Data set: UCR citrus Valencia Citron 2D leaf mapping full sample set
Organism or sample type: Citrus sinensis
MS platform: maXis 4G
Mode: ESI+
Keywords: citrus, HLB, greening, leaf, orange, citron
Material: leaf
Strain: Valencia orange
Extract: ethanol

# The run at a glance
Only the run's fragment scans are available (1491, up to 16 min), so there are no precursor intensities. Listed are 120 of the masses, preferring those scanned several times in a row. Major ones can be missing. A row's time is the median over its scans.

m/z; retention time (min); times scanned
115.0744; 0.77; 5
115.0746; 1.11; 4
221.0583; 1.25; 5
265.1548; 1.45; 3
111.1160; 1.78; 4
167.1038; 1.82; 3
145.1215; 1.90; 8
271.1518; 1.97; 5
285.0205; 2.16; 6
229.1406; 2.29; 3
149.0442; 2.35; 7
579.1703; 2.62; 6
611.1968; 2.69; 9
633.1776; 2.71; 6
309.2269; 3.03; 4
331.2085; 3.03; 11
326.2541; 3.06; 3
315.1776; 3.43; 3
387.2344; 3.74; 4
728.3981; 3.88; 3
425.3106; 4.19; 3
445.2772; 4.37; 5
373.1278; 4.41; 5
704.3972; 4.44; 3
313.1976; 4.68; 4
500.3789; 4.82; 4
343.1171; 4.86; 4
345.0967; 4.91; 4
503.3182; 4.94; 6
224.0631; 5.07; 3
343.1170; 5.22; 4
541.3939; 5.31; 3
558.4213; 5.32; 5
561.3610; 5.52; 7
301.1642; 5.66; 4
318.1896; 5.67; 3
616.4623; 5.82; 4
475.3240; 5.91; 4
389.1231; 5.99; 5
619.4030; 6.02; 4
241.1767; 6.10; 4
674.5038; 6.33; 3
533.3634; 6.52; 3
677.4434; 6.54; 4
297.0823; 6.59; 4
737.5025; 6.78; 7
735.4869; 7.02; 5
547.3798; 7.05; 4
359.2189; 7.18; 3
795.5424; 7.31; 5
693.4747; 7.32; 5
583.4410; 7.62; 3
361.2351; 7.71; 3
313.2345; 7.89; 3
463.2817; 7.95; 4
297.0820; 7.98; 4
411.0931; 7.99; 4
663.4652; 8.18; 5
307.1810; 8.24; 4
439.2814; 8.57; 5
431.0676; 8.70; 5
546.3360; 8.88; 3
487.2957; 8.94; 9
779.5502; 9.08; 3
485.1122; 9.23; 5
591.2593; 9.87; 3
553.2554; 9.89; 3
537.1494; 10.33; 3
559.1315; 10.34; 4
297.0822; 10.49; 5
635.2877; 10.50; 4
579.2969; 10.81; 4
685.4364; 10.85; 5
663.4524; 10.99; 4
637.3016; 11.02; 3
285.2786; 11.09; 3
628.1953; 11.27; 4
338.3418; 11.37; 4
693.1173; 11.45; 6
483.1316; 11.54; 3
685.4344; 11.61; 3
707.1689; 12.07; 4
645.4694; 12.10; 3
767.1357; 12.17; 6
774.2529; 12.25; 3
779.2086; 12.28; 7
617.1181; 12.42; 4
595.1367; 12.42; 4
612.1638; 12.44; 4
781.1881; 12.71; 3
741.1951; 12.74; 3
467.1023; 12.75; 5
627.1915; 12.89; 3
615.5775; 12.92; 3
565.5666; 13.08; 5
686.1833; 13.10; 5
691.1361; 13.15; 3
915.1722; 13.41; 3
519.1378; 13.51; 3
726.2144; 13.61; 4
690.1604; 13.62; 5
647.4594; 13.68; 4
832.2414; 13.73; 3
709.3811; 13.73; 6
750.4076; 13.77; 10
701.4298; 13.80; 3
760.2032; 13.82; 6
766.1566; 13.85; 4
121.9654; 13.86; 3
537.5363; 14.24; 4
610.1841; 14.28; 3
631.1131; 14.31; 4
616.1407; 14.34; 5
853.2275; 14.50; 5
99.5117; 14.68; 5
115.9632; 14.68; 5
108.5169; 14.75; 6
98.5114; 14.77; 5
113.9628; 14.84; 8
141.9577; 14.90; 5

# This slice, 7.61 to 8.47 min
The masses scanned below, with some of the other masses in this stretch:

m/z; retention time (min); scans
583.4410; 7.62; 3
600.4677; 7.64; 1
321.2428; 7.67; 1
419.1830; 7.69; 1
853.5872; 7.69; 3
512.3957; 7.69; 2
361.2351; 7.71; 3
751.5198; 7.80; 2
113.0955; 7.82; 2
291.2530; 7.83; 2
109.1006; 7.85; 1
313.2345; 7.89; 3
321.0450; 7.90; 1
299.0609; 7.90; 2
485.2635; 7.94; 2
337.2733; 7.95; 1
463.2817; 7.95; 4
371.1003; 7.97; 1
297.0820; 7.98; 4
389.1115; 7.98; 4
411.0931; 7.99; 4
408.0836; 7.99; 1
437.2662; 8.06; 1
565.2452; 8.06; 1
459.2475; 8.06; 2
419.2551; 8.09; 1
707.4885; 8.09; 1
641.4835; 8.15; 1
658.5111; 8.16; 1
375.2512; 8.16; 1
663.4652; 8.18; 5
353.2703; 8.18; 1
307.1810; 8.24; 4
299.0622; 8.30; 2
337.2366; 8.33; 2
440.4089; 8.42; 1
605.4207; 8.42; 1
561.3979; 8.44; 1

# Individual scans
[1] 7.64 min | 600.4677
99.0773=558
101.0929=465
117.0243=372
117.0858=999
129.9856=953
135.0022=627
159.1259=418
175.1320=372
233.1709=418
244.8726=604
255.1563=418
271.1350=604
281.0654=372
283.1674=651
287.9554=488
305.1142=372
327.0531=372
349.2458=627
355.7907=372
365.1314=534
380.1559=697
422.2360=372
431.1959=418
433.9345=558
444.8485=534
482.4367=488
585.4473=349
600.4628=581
Tentative composition C30H66NO10+. A better scan would help confirm this. Some main peaks are unassigned, so the spectrum may be mixed.

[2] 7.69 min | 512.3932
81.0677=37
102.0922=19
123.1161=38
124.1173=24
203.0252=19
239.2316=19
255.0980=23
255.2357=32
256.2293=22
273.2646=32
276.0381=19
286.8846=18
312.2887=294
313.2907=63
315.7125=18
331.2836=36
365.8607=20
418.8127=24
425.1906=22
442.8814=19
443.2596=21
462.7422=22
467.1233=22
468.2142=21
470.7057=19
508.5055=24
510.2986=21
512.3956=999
Tentative composition C29H54NO6+. Estimated probability 0.66.
Peaks:
102.0922 C5H12NO+
123.1161 C9H15+
312.2887 C19H38NO2+
331.2836 C19H39O4+ loss of C10H15NO2
512.3956 C29H54NO6+ precursor

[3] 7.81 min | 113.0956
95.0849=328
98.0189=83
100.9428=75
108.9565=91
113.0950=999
Likely formula C7H12O ([M+H]+, ion C7H13O+). Estimated probability 0.92.
Possible structures for C7H12O [M+H]+ (probability):
2-methylcyclohexanone, CC1CCCCC1=O (37%)
5-Methyl-5-hexen-2-one, C=C(C)CCC(C)=O (5%)
2-ethyl-4-methylideneoxolane, C=C1COC(CC)C1 (3%)
something else (55%)
Peaks:
95.0849 C7H11+ loss of H2O
113.0950 C7H13O+ precursor

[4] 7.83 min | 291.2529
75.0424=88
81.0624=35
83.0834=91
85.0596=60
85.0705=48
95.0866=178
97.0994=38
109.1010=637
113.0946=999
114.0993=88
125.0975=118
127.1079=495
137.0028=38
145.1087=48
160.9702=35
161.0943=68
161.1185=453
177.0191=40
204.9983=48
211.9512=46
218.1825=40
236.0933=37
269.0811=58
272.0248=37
[M+H]+ of C16H34O4; a weak lead is Luperox 101, CC(C)(C)OOC(C)(C)CCC(C)(C)OOC(C)(C)C or something close to it. A better scan would help confirm this. Estimated probability 0.70.
Possible structures for C16H34O4 [M+H]+ (probability):
Luperox 101, CC(C)(C)OOC(C)(C)CCC(C)(C)OOC(C)(C)C (29%)
something else (71%)
Peaks:
95.0866 C7H11+
109.1010 C8H13+
113.0946 C7H13O+

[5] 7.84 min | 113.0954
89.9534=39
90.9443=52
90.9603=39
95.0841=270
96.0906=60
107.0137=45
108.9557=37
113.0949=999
Likely formula C7H12O ([M+H]+, ion C7H13O+).

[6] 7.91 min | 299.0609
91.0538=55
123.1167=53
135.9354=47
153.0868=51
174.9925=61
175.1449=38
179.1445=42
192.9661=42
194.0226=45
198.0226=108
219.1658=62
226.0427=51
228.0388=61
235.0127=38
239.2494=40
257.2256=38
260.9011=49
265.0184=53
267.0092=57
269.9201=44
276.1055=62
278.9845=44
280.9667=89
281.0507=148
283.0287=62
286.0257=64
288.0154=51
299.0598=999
Precursor loses H2O to 281.0507. No formula scored well. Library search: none.

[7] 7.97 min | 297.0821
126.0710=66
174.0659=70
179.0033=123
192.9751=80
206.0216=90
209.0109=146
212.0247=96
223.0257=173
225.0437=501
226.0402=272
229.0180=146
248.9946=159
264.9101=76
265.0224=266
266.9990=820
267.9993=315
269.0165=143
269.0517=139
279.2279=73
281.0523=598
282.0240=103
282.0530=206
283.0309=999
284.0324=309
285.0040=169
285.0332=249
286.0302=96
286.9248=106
Tentative composition C21H14P+. May be an in-source fragment. Some main peaks are unassigned, so the spectrum may be mixed.

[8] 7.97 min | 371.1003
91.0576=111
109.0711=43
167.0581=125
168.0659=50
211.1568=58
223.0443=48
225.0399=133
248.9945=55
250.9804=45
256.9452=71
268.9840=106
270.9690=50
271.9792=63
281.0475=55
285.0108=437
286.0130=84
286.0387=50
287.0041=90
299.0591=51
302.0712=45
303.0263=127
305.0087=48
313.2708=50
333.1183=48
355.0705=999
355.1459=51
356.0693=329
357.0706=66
Likely siloxane background ion. Estimated probability 0.95.

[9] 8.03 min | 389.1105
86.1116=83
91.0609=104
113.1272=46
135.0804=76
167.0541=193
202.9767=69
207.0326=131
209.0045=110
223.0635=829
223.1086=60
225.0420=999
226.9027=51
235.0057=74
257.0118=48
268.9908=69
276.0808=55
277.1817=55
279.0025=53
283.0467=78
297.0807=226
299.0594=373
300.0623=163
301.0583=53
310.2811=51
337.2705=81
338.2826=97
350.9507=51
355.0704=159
Likely siloxane background ion. Estimated probability 0.69.

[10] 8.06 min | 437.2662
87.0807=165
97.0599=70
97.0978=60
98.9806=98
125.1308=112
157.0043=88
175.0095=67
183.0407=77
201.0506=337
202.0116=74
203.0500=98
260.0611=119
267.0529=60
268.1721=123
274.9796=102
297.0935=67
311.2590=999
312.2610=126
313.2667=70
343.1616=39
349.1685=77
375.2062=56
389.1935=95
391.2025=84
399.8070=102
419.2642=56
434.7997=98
Likely formula C21H41O7P ([M+H]+, ion C21H42O7P+). Estimated probability 0.92. Likely class: Glycerophospholipids. A better scan would help confirm this.
Possible structures for C21H41O7P [M+H]+ (probability):
CCCCCCC=CCCCCCCCC(=O)OCC(O)COP(=O)(O)OCC (in silico) (17%)
something else (83%)
Peaks:
87.0807 C5H11O+
125.1308 C9H17+
157.0043 C6H6O3P+
183.0407 C5H12O5P+
201.0506 C5H14O6P+
311.2590 C19H35O3+ loss of C2H7O4P

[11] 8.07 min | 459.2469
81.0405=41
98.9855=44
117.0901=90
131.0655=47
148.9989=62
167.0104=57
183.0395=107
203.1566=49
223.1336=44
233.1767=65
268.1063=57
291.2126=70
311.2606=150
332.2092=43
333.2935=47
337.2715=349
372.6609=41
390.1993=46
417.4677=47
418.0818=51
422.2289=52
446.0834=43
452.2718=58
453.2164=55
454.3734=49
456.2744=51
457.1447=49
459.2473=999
Appears at about the same time as scan 10, and the two masses fit one molecule, C21H41O7P, as [M+H]+ there and [M+Na]+ here. The ion is then C21H41NaO7P+.

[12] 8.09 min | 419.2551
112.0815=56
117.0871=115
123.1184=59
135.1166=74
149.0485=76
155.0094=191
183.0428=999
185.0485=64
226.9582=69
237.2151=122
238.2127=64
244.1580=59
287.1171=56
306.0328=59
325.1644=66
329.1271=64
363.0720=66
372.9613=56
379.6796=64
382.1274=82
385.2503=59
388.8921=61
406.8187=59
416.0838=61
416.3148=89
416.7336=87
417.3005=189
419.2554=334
Tentative composition C21H40O6P+. This ion alone may not settle the call.

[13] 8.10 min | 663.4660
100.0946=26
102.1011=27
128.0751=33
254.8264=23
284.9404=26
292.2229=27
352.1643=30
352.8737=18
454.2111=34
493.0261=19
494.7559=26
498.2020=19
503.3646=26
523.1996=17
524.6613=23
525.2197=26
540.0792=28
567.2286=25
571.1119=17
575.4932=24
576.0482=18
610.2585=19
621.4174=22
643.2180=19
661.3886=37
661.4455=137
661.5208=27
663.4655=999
Precursor loses C3H6 to 621.4174. No formula scored well. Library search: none.

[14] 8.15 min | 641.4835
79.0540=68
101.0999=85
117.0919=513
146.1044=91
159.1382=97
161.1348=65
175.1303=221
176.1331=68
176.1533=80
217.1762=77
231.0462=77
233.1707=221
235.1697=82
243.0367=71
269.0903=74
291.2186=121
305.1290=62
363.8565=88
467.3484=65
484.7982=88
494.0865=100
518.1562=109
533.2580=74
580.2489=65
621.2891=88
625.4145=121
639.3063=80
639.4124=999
No formula scored well. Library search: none.

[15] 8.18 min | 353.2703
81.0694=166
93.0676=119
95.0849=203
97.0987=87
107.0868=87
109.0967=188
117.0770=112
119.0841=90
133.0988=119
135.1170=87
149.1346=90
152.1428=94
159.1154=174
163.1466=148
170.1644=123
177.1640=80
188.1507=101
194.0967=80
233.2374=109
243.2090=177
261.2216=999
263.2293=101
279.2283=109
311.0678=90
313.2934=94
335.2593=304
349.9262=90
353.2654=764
A weak lead: MG 18:3, C21H36O4, [M+H]+. Estimated probability 0.58.
Peaks:
81.0694 C6H9+
95.0849 C7H11+
119.0841 C9H11+
135.1170 C10H15+
159.1154 C12H15+
163.1466 C12H19+ loss of C9H18O4
177.1640 C13H21+ loss of C8H16O4
243.2090 C18H27+
261.2216 C18H29O+ loss of C3H8O3
335.2593 C21H35O3+ loss of H2O
353.2654 C21H37O4+ precursor

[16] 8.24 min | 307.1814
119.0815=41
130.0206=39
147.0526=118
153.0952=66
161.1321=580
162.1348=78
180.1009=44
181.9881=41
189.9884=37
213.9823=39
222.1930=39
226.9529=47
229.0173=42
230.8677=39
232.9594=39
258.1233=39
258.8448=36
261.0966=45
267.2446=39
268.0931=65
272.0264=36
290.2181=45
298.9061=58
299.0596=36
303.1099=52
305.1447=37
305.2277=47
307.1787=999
Ion formula C20H23N2O+; adduct and structure open. Estimated probability 0.98.
Peaks:
161.1321 C12H17+ loss of C8H6N2O
307.1787 C20H23N2O+ precursor

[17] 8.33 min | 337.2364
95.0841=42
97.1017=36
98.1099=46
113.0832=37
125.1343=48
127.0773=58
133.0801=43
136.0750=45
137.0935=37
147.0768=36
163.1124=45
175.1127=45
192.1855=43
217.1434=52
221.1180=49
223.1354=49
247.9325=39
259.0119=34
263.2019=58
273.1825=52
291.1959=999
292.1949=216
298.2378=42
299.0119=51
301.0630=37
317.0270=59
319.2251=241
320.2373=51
Likely formula C20H32O4 ([M+H]+, ion C20H33O4+). Estimated probability 0.81.
Peaks:
95.0841 C7H11+
163.1124 C11H15O+ loss of C9H18O3
175.1127 C12H15O+ loss of C8H18O3
217.1434 C11H21O4+ loss of C9H12
221.1180 C13H17O3+ loss of C7H16O
263.2019 C17H27O2+ loss of C3H6O2
273.1825 C18H25O2+
291.1959 C18H27O3+ loss of C2H6O
319.2251 C20H31O3+ loss of H2O

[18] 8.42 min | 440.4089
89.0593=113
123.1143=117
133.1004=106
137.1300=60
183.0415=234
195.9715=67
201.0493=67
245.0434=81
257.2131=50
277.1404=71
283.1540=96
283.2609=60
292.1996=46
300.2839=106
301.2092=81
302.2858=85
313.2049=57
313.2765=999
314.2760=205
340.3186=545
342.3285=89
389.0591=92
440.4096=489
Formula candidates: C27H54NO3+ 0.10. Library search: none.

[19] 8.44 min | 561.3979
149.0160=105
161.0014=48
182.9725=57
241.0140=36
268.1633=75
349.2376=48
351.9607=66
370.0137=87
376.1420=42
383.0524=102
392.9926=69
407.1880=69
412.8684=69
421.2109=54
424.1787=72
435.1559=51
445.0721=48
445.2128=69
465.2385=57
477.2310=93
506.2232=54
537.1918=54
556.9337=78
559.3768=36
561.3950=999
Tentative composition C28H58NaO9+. This ion alone may not settle the call.

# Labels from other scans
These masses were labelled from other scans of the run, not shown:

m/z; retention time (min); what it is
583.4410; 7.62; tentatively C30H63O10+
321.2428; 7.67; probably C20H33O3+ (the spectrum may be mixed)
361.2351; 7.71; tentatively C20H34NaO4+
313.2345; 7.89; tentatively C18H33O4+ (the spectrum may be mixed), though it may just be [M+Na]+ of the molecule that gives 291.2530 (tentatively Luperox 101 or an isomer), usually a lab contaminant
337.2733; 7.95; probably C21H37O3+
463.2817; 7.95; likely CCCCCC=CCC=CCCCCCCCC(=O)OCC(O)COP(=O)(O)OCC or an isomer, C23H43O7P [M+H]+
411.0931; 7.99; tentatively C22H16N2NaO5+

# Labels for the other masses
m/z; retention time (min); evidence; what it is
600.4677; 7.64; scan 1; tentatively C30H66NO10+ (the spectrum may be mixed)
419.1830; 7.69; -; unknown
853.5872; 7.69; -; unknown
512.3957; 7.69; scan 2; tentatively C29H54NO6+
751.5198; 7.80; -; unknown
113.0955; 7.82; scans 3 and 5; probably C7H12O [M+H]+
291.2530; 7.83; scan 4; tentatively Luperox 101 or an isomer, C16H34O4 [M+H]+, usually a lab contaminant
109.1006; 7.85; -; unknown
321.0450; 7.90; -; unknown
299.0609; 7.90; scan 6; unknown
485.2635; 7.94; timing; probably [M+Na]+ of the molecule that gives 463.2817 (likely CCCCCC=CCC=CCCCCCCCC(=O)OCC(O)COP(=O)(O)OCC or an isomer)
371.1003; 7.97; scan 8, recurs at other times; probably a siloxane background ion (perhaps background, or a peak's tail)
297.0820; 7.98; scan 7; tentatively C21H14P+ (the spectrum may be mixed)
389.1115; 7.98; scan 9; probably a siloxane background ion
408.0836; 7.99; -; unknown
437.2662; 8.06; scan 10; probably C21H41O7P [M+H]+
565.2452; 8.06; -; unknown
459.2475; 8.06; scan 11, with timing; probably [M+Na]+ of the molecule that gives 437.2662 (C21H41O7P)
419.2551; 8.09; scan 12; tentatively C21H40O6P+
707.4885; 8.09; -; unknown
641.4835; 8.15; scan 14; unknown
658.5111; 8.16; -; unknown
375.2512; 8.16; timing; probably [M+Na]+ of the molecule that gives 353.2703 (tentatively MG 18:3)
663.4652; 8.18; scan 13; unknown
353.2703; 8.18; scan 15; tentatively MG 18:3, C21H36O4 [M+H]+
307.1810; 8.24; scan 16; C20H23N2O+
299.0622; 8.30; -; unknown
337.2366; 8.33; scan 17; probably C20H32O4 [M+H]+
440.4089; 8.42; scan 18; unknown
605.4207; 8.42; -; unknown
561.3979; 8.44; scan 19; tentatively C28H58NaO9+

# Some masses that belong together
- At 7.95 min, 2 masses probably come from one molecule, likely CCCCCC=CCC=CCCCCCCCC(=O)OCC(O)COP(=O)(O)OCC or an isomer (C23H43O7P): 463.2817 [M+H]+ and 485.2635 [M+Na]+.
- At 8.06 min, 2 masses probably come from one molecule, C21H41O7P: 437.2662 [M+H]+ and 459.2475 [M+Na]+.
- At 8.18 min, 2 masses probably come from one molecule, tentatively MG 18:3 (C21H36O4): 353.2703 [M+H]+ and 375.2512 [M+Na]+.